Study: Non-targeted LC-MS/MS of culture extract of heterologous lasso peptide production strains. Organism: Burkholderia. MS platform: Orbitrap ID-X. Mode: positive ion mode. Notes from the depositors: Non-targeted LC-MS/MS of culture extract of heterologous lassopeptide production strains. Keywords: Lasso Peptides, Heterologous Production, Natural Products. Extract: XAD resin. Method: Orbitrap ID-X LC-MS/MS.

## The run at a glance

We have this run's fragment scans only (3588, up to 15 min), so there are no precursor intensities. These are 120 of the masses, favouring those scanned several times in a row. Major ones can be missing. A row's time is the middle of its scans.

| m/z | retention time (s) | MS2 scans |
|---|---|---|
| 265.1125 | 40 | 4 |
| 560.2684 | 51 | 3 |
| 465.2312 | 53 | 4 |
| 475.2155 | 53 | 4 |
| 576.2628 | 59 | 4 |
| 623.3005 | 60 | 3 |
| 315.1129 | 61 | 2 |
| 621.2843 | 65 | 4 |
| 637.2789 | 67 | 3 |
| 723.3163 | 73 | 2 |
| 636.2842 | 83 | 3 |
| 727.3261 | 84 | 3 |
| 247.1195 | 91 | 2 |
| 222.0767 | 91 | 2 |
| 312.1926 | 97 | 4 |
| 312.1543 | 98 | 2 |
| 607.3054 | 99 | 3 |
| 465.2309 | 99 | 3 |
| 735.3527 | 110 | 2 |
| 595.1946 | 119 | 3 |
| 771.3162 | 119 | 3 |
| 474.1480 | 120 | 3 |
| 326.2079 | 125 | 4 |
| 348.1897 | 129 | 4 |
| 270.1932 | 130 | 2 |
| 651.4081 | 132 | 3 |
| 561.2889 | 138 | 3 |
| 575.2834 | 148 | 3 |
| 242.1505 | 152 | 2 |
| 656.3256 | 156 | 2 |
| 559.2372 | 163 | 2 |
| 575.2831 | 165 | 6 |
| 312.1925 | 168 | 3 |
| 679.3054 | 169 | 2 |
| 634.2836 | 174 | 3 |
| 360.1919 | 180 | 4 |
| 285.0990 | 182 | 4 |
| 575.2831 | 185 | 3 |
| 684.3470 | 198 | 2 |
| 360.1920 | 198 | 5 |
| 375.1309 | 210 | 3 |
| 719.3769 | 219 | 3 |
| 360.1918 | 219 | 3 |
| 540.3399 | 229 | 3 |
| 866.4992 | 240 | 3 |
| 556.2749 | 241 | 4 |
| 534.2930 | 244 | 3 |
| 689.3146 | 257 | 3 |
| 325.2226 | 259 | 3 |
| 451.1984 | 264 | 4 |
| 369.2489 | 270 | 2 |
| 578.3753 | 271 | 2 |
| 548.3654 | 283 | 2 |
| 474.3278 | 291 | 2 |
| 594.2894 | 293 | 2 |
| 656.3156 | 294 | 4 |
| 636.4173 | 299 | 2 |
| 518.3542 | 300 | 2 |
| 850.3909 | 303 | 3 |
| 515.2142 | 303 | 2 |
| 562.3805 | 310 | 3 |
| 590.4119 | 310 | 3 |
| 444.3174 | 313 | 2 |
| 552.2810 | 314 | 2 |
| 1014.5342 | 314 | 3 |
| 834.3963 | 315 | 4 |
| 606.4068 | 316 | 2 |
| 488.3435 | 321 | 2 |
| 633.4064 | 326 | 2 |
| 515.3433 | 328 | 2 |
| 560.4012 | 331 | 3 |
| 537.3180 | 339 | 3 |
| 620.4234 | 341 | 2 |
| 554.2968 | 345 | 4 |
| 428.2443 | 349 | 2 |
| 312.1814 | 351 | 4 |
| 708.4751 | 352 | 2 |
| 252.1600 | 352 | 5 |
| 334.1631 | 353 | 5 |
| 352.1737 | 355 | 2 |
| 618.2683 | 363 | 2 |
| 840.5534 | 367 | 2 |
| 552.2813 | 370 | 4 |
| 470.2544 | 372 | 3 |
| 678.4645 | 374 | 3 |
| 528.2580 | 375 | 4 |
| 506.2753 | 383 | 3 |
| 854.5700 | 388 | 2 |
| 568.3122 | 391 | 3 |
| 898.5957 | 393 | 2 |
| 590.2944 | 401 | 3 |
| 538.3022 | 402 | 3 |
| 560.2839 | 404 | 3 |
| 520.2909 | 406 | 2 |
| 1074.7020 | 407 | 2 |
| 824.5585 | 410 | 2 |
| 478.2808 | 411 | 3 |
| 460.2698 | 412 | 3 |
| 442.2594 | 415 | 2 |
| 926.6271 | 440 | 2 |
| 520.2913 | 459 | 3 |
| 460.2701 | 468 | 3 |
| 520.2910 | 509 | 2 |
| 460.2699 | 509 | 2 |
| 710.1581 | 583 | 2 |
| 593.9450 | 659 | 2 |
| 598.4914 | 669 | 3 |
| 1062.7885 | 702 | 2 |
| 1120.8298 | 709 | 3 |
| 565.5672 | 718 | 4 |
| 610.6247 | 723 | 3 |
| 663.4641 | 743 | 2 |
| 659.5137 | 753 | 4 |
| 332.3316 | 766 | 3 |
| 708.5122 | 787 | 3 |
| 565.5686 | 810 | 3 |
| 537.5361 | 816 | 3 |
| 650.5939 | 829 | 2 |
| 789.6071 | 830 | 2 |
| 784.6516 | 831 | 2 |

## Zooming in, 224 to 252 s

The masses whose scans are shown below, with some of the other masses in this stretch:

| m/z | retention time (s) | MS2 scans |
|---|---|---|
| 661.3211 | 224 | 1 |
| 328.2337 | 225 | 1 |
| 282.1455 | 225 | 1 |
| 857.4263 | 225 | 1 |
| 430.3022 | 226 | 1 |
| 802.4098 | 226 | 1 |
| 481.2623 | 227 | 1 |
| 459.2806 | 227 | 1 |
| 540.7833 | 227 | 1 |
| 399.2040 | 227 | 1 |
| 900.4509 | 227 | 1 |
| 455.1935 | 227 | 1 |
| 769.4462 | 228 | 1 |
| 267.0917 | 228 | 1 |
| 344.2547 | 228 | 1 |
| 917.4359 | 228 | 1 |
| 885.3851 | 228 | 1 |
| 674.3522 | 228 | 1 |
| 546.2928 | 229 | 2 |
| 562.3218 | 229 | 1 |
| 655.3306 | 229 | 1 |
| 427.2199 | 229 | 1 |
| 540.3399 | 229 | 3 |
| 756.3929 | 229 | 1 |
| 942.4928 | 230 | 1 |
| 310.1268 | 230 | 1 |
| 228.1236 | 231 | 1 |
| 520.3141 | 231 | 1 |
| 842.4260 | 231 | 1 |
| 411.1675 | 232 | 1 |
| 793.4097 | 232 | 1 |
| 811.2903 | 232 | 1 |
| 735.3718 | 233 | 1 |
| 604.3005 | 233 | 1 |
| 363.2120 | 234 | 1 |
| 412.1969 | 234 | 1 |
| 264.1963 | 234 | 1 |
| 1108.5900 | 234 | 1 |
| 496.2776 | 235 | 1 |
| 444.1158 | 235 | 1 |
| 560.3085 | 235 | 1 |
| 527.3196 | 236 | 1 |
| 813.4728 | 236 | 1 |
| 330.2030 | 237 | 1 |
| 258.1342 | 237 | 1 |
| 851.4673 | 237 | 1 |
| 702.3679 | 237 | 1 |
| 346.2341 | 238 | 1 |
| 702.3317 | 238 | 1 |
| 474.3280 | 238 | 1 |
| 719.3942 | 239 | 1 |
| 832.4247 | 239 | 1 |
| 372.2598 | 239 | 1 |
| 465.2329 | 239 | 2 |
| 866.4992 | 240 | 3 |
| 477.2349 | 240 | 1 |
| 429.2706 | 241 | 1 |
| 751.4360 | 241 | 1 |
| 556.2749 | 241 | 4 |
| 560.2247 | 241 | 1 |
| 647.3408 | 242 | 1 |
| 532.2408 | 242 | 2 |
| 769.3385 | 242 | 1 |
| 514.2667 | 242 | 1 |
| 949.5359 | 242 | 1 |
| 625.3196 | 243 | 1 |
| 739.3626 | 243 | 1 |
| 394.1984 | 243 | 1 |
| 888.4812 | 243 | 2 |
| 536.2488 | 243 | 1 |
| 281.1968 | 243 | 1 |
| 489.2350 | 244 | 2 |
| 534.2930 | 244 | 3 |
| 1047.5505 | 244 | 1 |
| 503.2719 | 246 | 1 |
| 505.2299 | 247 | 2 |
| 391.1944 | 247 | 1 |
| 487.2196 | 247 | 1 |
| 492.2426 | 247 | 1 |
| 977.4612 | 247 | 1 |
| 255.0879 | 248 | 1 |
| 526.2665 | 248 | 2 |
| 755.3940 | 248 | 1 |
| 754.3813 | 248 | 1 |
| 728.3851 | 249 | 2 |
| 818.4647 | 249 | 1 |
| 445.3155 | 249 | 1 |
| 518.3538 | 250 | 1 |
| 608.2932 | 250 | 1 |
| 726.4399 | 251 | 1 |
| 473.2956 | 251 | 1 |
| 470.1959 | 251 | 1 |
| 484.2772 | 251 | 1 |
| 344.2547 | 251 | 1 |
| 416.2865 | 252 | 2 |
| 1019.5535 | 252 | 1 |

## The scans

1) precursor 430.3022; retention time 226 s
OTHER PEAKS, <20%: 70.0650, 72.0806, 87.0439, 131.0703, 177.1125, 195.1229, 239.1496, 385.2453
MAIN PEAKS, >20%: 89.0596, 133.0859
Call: Fragments: 177.1125 C8H17O4+, 89.0596 C4H9O2+, 87.0439 C4H7O2+. Best ion formula, uncertain: C19H44NO9+.
Chance of each structure for C19H40O9 [M+NH4]+: 12% CC(C)OCCOCCOCCOCCOCCOCCOCCOCCO; 4% CCCOCCOCCOCCOCCOCCOCCOCCOCCO; 84% none of these

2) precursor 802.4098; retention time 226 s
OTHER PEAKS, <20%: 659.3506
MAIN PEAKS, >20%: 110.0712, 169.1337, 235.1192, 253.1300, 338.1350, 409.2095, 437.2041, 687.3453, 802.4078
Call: Fragments: 169.1337 C9H17N2O+, 110.0712 C5H8N3+. Likely formula C37H55N9O11 ([M+H]+, ion C37H56N9O11+).

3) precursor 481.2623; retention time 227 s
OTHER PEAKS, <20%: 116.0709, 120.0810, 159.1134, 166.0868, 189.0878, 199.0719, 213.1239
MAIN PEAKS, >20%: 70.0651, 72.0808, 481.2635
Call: By mass alone: 166.0868 C9H12NO2+, 159.1134 C7H15N2O2+, 120.0810 C8H10N+, 72.0808 C4H10N+, 70.0651 C4H8N+.

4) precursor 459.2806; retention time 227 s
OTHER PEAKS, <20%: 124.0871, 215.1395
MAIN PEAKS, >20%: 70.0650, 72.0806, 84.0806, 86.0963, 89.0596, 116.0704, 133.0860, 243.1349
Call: Best ion formula, uncertain: C21H39N4O7+. A better scan would help confirm this.

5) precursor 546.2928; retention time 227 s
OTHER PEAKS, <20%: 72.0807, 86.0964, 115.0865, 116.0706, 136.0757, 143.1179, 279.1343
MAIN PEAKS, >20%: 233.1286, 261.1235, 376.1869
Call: Fragments: 261.1235 C14H17N2O3+, 233.1286 C13H17N2O2+. Tentatively CC(N)C(=O)NC(C(=O)N1CCCC1C(=O)NC(Cc1ccc(O)cc1)C(=O)N1CCCC1C(=O)O)C(C)C or a related isomer (C27H39N5O7, [M+H]+). Likely class: Polypeptides.

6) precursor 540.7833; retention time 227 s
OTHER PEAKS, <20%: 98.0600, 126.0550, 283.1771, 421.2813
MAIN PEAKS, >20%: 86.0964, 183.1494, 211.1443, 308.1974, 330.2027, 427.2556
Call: By mass alone: 126.0550 C6H8NO2+, 98.0600 C5H8NO+, 86.0964 C5H12N+.

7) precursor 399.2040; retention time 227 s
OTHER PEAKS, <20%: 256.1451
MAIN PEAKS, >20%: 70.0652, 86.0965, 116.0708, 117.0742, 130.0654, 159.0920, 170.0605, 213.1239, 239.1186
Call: Assigned product ions: 116.0708 C5H10NO2+, 70.0652 C4H8N+. [M+H]+ of C21H26N4O4; probably NC(Cc1c[nH]c2ccccc12)C(=O)N1CCCC1C(=O)N1CCCC1C(=O)O or a near isomer. Likely class: Polypeptides.

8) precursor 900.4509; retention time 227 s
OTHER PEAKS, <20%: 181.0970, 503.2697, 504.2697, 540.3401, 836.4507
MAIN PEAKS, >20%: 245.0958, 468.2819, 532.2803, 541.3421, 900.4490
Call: No confident match or formula.

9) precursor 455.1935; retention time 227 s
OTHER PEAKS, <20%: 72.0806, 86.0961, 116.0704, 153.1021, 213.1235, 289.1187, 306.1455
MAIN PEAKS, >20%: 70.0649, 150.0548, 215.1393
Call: Assigned product ions: 215.1393 C10H19N2O3+, 70.0649 C4H8N+. Best ion formula, uncertain: C23H27N4O6+.

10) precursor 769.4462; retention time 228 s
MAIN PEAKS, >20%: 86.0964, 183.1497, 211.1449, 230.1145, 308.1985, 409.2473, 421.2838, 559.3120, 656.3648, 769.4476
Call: Peaks explained: 656.3648 C34H50N5O8+, 183.1497 C10H19N2O+. Tentatively CCC(C)C(N)C(=O)N1CCCC1C(=O)N1CCCC1C(=O)NC(CC(C)C)C(=O)NC(C(=O)NC(CCC(N)=O)C(=O)NC(C(=O)O)C(C)O)C(C)O or a related isomer (C35H60N8O11, [M+H]+). Likely class: Polypeptides.
Chance of each structure for C35H60N8O11 [M+H]+: 11% CCC(C)C(N)C(=O)N1CCCC1C(=O)N1CCCC1C(=O)NC(CC(C)C)C(=O)NC(C(=O)NC(CCC(N)=O)C(=O)NC(C(=O)O)C(C)O)C(C)O; 89% none of these

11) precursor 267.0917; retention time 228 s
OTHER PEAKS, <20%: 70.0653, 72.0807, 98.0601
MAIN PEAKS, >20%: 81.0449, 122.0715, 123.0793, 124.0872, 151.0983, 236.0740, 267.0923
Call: Formula candidates: C11H15N4O2S+ 0.81. Top candidate: [M+H]+ of C11H14N4O2S. Under C11H15N4O2S+: peaks explained: 124.0872 C6H10N3+, 122.0715 C6H8N3+.

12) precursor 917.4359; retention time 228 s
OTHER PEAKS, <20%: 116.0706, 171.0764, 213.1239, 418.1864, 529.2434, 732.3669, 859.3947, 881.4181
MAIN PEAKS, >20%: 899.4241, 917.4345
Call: Precursor loses H2O to 899.4241. By mass alone: 171.0764 C7H11N2O3+, 116.0706 C5H10NO2+.

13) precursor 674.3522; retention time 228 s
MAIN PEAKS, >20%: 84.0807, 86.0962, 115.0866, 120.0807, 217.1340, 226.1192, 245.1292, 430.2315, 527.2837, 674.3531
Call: Fragments: 527.2837 C23H39N6O8+, 217.1340 C13H17N2O+, 120.0807 C8H10N+. [M+H]+ of C32H47N7O9; probably CC(C)C(NC(=O)C(CO)NC(=O)C(CCC(N)=O)NC(=O)C1CCCN1C(=O)C1CCCN1C(=O)C(N)Cc1ccccc1)C(=O)O or a near isomer. Likely class: Polypeptides.

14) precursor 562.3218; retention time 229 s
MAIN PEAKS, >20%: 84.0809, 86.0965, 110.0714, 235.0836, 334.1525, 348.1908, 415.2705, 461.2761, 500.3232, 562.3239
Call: Likely formula C26H45N5O7 ([M+Na]+, ion C26H45N5NaO7+). Likely class: Polypeptides. This ion alone may not settle the call.

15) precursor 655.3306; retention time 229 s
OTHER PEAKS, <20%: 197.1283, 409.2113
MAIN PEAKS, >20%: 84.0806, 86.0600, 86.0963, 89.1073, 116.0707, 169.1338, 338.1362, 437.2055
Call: By mass alone: 169.1338 C9H17N2O+, 116.0707 C5H10NO2+, 86.0963 C5H12N+, 86.0600 C4H8NO+, 84.0806 C5H10N+.

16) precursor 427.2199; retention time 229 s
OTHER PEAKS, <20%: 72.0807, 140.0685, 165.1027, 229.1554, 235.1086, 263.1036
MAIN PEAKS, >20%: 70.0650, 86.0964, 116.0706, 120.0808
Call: Formula candidates: C19H31N4O7+ 0.48. By mass alone: 120.0808 C8H10N+, 116.0706 C5H10NO2+, 86.0964 C5H12N+, 70.0650 C4H8N+.

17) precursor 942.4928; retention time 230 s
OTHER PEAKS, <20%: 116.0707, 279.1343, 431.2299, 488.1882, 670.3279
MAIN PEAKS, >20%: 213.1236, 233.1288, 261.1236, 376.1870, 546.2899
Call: By mass alone: 116.0707 C5H10NO2+.

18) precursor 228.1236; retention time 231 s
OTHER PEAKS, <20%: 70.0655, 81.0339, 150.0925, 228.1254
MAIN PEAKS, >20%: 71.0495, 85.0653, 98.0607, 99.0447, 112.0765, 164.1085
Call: Assigned product ions: 112.0765 C6H10NO+, 99.0447 C5H7O2+, 98.0607 C5H8NO+, 85.0653 C5H9O+, 71.0495 C4H7O+, 70.0655 C4H8N+. Ion formula C11H18NO4+; adduct and structure open.

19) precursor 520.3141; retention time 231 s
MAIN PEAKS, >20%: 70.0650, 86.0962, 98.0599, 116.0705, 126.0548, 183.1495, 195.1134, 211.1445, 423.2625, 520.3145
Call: Assigned product ions: 211.1445 C11H19N2O2+, 183.1495 C10H19N2O+, 98.0599 C5H8NO+, 70.0650 C4H8N+. Likely formula C26H41N5O6 ([M+H]+, ion C26H42N5O6+). Likely class: Polypeptides.
Chance of each structure for C26H41N5O6 [M+H]+: 11% CC(C)CC(NC(=O)C1CCCN1C(=O)C1CCCN1C(=O)C1CCCN1)C(=O)N1CCCC1C(=O)O (in silico); 89% none of these

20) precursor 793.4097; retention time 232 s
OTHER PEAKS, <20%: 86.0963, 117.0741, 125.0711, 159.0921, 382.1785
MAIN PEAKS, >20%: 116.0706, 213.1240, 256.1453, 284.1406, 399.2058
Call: Best ion formula, uncertain: C36H57N8O12+. This ion alone may not settle the call.

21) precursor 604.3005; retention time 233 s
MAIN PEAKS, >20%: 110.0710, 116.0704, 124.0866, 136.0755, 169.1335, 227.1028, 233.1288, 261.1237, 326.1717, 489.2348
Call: Fragment formulas: 261.1237 C14H17N2O3+, 233.1288 C13H17N2O2+, 227.1028 C10H15N2O4+. [M+H]+ of C29H41N5O9; probably beta-casochemotide-1, CC(C)C(NC(=O)C1CCCN1C(=O)C(N)Cc1ccc(O)cc1)C(=O)NC(CCC(=O)O)C(=O)N1CCCC1C(=O)O or a near isomer. Likely class: Polypeptides.

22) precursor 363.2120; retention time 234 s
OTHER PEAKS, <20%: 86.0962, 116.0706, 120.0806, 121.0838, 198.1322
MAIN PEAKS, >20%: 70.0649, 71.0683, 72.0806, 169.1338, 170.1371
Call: By mass alone: 169.1338 C9H17N2O+, 116.0706 C5H10NO2+, 86.0962 C5H12N+, 72.0806 C4H10N+, 70.0649 C4H8N+.

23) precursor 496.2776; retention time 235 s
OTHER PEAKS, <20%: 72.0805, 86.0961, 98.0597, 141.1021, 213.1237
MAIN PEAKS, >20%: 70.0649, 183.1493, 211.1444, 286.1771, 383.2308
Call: Peaks explained: 183.1493 C10H19N2O+, 70.0649 C4H8N+. Likely formula C23H37N5O7 ([M+H]+, ion C23H38N5O7+).
Chance of each structure for C23H37N5O7 [M+H]+: 6% Mullinamide A, CCC(C)C1NC(=O)C2CCCN2C(=O)CNC(=O)C(CCC(=O)O)NC(=O)C(C(C)C)NC1=O; 3% CCC(C)C1NC(=O)C(C(C)CC)NC(=O)C2CCCN2C(=O)C(CC(=O)O)NC(=O)CNC1=O (in silico); 3% CCC(C)C1NC(=O)C2CCCN2C(=O)C(C(C)C)NC(=O)CNC(=O)C(CCC(=O)O)NC1=O (in silico); 88% none of these

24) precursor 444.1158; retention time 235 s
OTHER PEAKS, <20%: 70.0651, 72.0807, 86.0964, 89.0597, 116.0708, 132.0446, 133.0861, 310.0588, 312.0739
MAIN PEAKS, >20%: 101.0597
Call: By mass alone: 101.0597 C5H9O2+, 89.0597 C4H9O2+, 86.0964 C5H12N+, 72.0807 C4H10N+, 70.0651 C4H8N+.

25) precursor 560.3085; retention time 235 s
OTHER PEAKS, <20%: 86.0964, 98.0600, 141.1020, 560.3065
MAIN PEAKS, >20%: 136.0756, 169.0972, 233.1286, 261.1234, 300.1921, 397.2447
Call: Assigned ions: 397.2447 C19H33N4O5+, 233.1286 C13H17N2O2+, 136.0756 C8H10NO+. Likely formula C28H41N5O7 ([M+H]+, ion C28H42N5O7+). Likely class: Polypeptides.
Chance of each structure for C28H41N5O7 [M+H]+: 12% CCC(C)C(NC(=O)C(C)NC(=O)C1CCCN1C(=O)C1CCCN1C(=O)C(N)Cc1ccc(O)cc1)C(=O)O (in silico); 10% CC(C)CC(NC(=O)C(C)NC(=O)C1CCCN1C(=O)C1CCCN1C(=O)C(N)Cc1ccc(O)cc1)C(=O)O (in silico); 78% none of these

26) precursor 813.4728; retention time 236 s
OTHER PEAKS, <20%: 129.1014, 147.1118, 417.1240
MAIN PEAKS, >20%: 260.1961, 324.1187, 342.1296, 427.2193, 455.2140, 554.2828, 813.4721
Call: No annotation.

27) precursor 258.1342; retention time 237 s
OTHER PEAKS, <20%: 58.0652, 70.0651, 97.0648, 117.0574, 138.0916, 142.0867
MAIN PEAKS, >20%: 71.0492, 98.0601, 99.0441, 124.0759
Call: Assigned product ions: 124.0759 C7H10NO+, 99.0441 C5H7O2+, 98.0601 C5H8NO+, 71.0492 C4H7O+. Ion formula C12H20NO5+; adduct and structure open.

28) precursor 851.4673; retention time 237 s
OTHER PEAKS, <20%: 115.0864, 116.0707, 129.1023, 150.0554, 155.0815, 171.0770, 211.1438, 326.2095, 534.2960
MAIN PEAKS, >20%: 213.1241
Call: By mass alone: 171.0770 C7H11N2O3+, 155.0815 C7H11N2O2+, 129.1023 C6H13N2O+, 116.0707 C5H10NO2+, 115.0864 C5H11N2O+.

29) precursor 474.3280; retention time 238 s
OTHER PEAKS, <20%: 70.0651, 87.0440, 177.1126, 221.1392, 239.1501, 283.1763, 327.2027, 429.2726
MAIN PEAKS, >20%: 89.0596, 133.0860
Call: Peaks explained: 177.1126 C8H17O4+, 89.0596 C4H9O2+, 87.0440 C4H7O2+. Likely formula C21H44O10 ([M+NH4]+, ion C21H48NO10+). Likely class: Organooxygen compounds.
Chance of each structure for C21H44O10 [M+NH4]+: 10% CCCOCCOCCOCCOCCOCCOCCOCCOCCOCCO; 8% CC(O)COC(C)COC(C)COCCOCCOCCOCCOCCOCCO (in silico); 7% CC(CO)OCC(C)OCC(C)OCCOCCOCCOCCOCCOCCO (in silico); 3% CC(C)OCCOCCOCCOCCOCCOCCOCCOCCOCCO; 72% none of these

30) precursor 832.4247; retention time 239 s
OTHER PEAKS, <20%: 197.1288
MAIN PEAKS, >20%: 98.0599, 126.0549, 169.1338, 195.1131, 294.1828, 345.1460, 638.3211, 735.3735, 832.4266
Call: By mass alone: 169.1338 C9H17N2O+, 126.0549 C6H8NO2+, 98.0599 C5H8NO+.

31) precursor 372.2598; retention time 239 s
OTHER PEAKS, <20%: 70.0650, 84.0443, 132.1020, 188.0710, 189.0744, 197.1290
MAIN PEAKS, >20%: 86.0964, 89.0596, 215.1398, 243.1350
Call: Ion formula C16H38NO8+; adduct and structure open. Likely class: Organooxygen compounds. A better scan would help confirm this.

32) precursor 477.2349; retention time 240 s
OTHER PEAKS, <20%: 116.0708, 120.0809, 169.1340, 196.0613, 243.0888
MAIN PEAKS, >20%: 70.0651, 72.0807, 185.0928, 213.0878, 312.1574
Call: Assigned ions: 72.0807 C4H10N+, 70.0651 C4H8N+. Likely formula C23H32N4O7 ([M+H]+, ion C23H33N4O7+). Likely class: Polypeptides.
Chance of each structure for C23H32N4O7 [M+H]+: 16% CC(C)C(NC(=O)C1CCCN1C(=O)C(N)CC(=O)O)C(=O)NC(Cc1ccccc1)C(=O)O (in silico); 84% none of these

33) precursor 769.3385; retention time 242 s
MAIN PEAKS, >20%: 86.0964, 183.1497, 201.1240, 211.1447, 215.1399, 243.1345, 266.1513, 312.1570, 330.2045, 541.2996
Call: By mass alone: 86.0964 C5H12N+.

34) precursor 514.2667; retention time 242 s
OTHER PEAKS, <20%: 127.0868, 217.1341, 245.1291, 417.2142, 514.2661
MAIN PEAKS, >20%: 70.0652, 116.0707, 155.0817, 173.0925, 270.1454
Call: Fragment formulas: 270.1454 C12H20N3O4+, 173.0925 C7H13N2O3+, 116.0707 C5H10NO2+, 70.0652 C4H8N+. Ion formula C26H36N5O6+; adduct and structure open. Likely class: Polypeptides.

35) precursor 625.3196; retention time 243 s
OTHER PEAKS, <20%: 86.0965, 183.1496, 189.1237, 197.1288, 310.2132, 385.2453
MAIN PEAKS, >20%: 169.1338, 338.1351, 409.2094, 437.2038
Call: Fragments: 437.2038 C20H29N4O7+, 169.1338 C9H17N2O+. Likely formula C28H44N6O10 ([M+H]+, ion C28H45N6O10+). Likely class: Polypeptides.

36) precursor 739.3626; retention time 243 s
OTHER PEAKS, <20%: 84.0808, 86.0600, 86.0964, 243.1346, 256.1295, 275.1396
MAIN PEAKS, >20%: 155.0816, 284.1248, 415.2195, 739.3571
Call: Formula candidates: C31H55N4O16+ 0.36. By mass alone: 155.0816 C7H11N2O2+, 86.0964 C5H12N+, 86.0600 C4H8NO+, 84.0808 C5H10N+.

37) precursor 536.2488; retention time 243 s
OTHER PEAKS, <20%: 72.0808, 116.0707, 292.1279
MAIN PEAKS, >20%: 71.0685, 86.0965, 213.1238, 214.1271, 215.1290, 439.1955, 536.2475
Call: Likely formula C26H35N5O6 ([M+Na]+, ion C26H35N5NaO6+). Likely class: Polypeptides. This ion alone may not settle the call.

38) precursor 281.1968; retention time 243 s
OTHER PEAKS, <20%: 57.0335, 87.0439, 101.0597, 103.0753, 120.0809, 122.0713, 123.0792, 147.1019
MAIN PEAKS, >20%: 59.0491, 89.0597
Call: Likely formula C13H28O6 ([M+H]+, ion C13H29O6+). Likely class: Organooxygen compounds.

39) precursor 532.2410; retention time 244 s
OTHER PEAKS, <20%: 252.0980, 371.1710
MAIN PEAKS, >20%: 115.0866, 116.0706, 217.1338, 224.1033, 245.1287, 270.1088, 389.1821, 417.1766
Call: Assigned ions: 417.1766 C20H25N4O6+, 389.1821 C19H25N4O5+, 224.1033 C10H14N3O3+, 217.1338 C13H17N2O+. Likely formula C25H33N5O8 ([M+H]+, ion C25H34N5O8+).
Chance of each structure for C25H33N5O8 [M+H]+: 10% NC(CC(=O)O)C(=O)NCC(=O)N1CCCC1C(=O)NC(Cc1ccccc1)C(=O)N1CCCC1C(=O)O (in silico); 90% none of these

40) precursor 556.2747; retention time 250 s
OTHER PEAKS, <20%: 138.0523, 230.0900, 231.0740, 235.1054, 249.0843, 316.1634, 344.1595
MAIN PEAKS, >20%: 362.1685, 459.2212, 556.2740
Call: Assigned ions: 459.2212 C21H32N4NaO6+, 362.1685 C16H25N3NaO5+, 316.1634 C15H23N3NaO3+, 235.1054 C10H16N2NaO3+, 230.0900 C10H13N3NaO2+, 138.0523 C5H9NNaO2+. Likely formula C26H39N5O7 ([M+Na]+, ion C26H39N5NaO7+). Likely class: Polypeptides.
Chance of each structure for C26H39N5O7 [M+Na]+: 9% CCC(C)C(NC(=O)C1CCCN1C(=O)C1CCC(=O)N1)C(=O)N1CCCC1C(=O)N1CCCC1C(=O)O (in silico); 4% CC(C)CC(NC(=O)C1CCCN1C(=O)C1CCC(=O)N1)C(=O)N1CCCC1C(=O)N1CCCC1C(=O)O (in silico); 87% none of these

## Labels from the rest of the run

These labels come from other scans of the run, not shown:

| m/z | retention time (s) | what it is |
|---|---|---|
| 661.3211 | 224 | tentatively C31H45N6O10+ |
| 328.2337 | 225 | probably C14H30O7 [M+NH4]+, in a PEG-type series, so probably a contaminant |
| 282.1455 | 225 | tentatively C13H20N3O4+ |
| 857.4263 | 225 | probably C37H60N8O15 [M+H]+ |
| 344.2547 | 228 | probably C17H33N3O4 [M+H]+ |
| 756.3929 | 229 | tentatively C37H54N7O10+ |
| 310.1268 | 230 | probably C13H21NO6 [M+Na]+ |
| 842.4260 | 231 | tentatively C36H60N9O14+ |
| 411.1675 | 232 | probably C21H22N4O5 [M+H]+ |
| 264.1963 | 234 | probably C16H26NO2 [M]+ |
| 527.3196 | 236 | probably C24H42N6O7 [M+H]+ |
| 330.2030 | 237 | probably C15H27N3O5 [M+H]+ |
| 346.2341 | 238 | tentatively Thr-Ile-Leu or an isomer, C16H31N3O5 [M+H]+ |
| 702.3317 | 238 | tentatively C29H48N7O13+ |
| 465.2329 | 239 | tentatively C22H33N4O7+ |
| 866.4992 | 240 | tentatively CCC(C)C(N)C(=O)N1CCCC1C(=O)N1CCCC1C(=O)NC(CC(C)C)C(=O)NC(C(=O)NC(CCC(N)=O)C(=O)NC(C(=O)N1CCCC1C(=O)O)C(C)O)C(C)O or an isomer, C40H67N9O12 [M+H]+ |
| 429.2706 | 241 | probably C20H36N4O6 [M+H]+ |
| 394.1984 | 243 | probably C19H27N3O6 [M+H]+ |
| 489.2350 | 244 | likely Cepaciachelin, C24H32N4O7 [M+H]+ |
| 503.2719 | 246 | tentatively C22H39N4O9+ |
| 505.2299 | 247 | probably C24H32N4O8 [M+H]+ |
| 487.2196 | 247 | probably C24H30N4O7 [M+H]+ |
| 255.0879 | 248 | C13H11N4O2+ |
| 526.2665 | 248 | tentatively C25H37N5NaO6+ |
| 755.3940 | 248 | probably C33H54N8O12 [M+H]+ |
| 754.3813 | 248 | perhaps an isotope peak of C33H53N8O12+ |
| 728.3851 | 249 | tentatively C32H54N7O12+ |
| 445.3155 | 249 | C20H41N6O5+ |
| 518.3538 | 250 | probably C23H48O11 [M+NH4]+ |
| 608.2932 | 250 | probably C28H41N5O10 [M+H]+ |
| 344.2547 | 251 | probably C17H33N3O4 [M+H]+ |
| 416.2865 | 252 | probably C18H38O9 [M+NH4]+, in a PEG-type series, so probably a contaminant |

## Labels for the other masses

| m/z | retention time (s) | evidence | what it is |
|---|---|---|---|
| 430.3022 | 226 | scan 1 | tentatively C19H44NO9+ |
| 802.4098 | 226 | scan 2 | probably C37H55N9O11 [M+H]+ |
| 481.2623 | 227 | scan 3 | no label |
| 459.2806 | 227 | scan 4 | tentatively C21H39N4O7+ |
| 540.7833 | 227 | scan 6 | no label |
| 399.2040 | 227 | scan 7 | likely NC(Cc1c[nH]c2ccccc12)C(=O)N1CCCC1C(=O)N1CCCC1C(=O)O or an isomer, C21H26N4O4 [M+H]+ |
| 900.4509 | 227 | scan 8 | no label |
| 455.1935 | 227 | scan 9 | tentatively C23H27N4O6+ |
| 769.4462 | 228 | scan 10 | tentatively CCC(C)C(N)C(=O)N1CCCC1C(=O)N1CCCC1C(=O)NC(CC(C)C)C(=O)NC(C(=O)NC(CCC(N)=O)C(=O)NC(C(=O)O)C(C)O)C(C)O or an isomer, C35H60N8O11 [M+H]+ |
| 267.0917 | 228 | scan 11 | no label |
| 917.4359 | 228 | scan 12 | no label |
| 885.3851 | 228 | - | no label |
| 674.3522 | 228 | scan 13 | likely CC(C)C(NC(=O)C(CO)NC(=O)C(CCC(N)=O)NC(=O)C1CCCN1C(=O)C1CCCN1C(=O)C(N)Cc1ccccc1)C(=O)O or an isomer, C32H47N7O9 [M+H]+ |
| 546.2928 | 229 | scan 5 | tentatively CC(N)C(=O)NC(C(=O)N1CCCC1C(=O)NC(Cc1ccc(O)cc1)C(=O)N1CCCC1C(=O)O)C(C)C or an isomer, C27H39N5O7 [M+H]+ |
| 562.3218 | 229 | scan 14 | probably C26H45N5O7 [M+Na]+ |
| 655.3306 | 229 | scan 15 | no label |
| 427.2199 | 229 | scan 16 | no label |
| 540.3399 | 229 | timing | probably [M+H]+ of the molecule that gives 562.3218 (C26H45N5O7) |
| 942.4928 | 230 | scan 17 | no label |
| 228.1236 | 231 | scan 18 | C11H18NO4+ |
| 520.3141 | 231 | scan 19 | probably C26H41N5O6 [M+H]+ |
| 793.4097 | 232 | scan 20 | tentatively C36H57N8O12+ |
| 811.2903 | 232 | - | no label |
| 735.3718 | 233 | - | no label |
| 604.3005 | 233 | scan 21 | likely beta-casochemotide-1 or an isomer, C29H41N5O9 [M+H]+ |
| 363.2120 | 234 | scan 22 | no label |
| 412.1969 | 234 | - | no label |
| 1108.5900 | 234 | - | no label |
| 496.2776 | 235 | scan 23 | probably C23H37N5O7 [M+H]+ |
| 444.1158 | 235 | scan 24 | no label |
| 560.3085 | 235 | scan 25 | probably C28H41N5O7 [M+H]+ |
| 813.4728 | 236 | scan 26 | no label |
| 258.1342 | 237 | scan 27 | C12H20NO5+ |
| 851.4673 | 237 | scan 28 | no label |
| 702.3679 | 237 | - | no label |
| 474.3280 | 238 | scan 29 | probably C21H44O10 [M+NH4]+ |
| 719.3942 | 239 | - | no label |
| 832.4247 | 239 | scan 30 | no label |
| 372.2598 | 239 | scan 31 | probably C16H38NO8+, in a PEG-type series, so probably a contaminant |
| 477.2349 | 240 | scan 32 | probably C23H32N4O7 [M+H]+ |
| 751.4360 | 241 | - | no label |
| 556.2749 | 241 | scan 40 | probably C26H39N5O7 [M+Na]+ |
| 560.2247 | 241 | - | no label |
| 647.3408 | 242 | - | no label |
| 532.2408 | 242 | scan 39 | probably C25H33N5O8 [M+H]+ |
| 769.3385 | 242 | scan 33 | no label |
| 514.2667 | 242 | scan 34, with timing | probably [M+H]+ of the molecule that gives 536.2488 (C26H35N5O6) |
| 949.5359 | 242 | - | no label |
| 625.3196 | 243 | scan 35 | probably C28H44N6O10 [M+H]+ |
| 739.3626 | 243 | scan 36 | no label |
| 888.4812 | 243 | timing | probably [M+Na]+ of the molecule that gives 866.4992 (C40H67N9O12) |
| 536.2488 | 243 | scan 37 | probably C26H35N5O6 [M+Na]+ |
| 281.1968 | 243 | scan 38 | probably C13H28O6 [M+H]+ |
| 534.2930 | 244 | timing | probably [M+H]+ of the molecule that gives 556.2749 (C26H39N5O7) |
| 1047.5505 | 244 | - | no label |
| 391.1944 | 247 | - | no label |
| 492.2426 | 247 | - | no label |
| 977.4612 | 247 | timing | probably [2M+H]+ of the molecule that gives 489.2350 (likely Cepaciachelin) |
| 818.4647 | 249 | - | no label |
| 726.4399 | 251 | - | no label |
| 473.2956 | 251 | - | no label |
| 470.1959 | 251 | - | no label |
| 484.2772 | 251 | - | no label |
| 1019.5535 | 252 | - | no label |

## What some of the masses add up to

- At 229 s, 2 masses probably come from one molecule, C26H45N5O7: 562.3218 [M+Na]+ and 540.3399 [M+H]+.
- At 240 s, 2 masses probably come from one molecule, tentatively CCC(C)C(N)C(=O)N1CCCC1C(=O)N1CCCC1C(=O)NC(CC(C)C)C(=O)NC(C(=O)NC(CCC(N)=O)C(=O)NC(C(=O)N1CCCC1C(=O)O)C(C)O)C(C)O or an isomer (C40H67N9O12): 866.4992 [M+H]+ and 888.4812 [M+Na]+.
- At 241 s, 2 masses probably come from one molecule, C26H39N5O7: 556.2749 [M+Na]+ and 534.2930 [M+H]+.
- At 243 s, 2 masses probably come from one molecule, C26H35N5O6: 536.2488 [M+Na]+ and 514.2667 [M+H]+.
- At 244 s, 2 masses probably come from one molecule, likely Cepaciachelin (C24H32N4O7): 489.2350 [M+H]+ and 977.4612 [2M+H]+.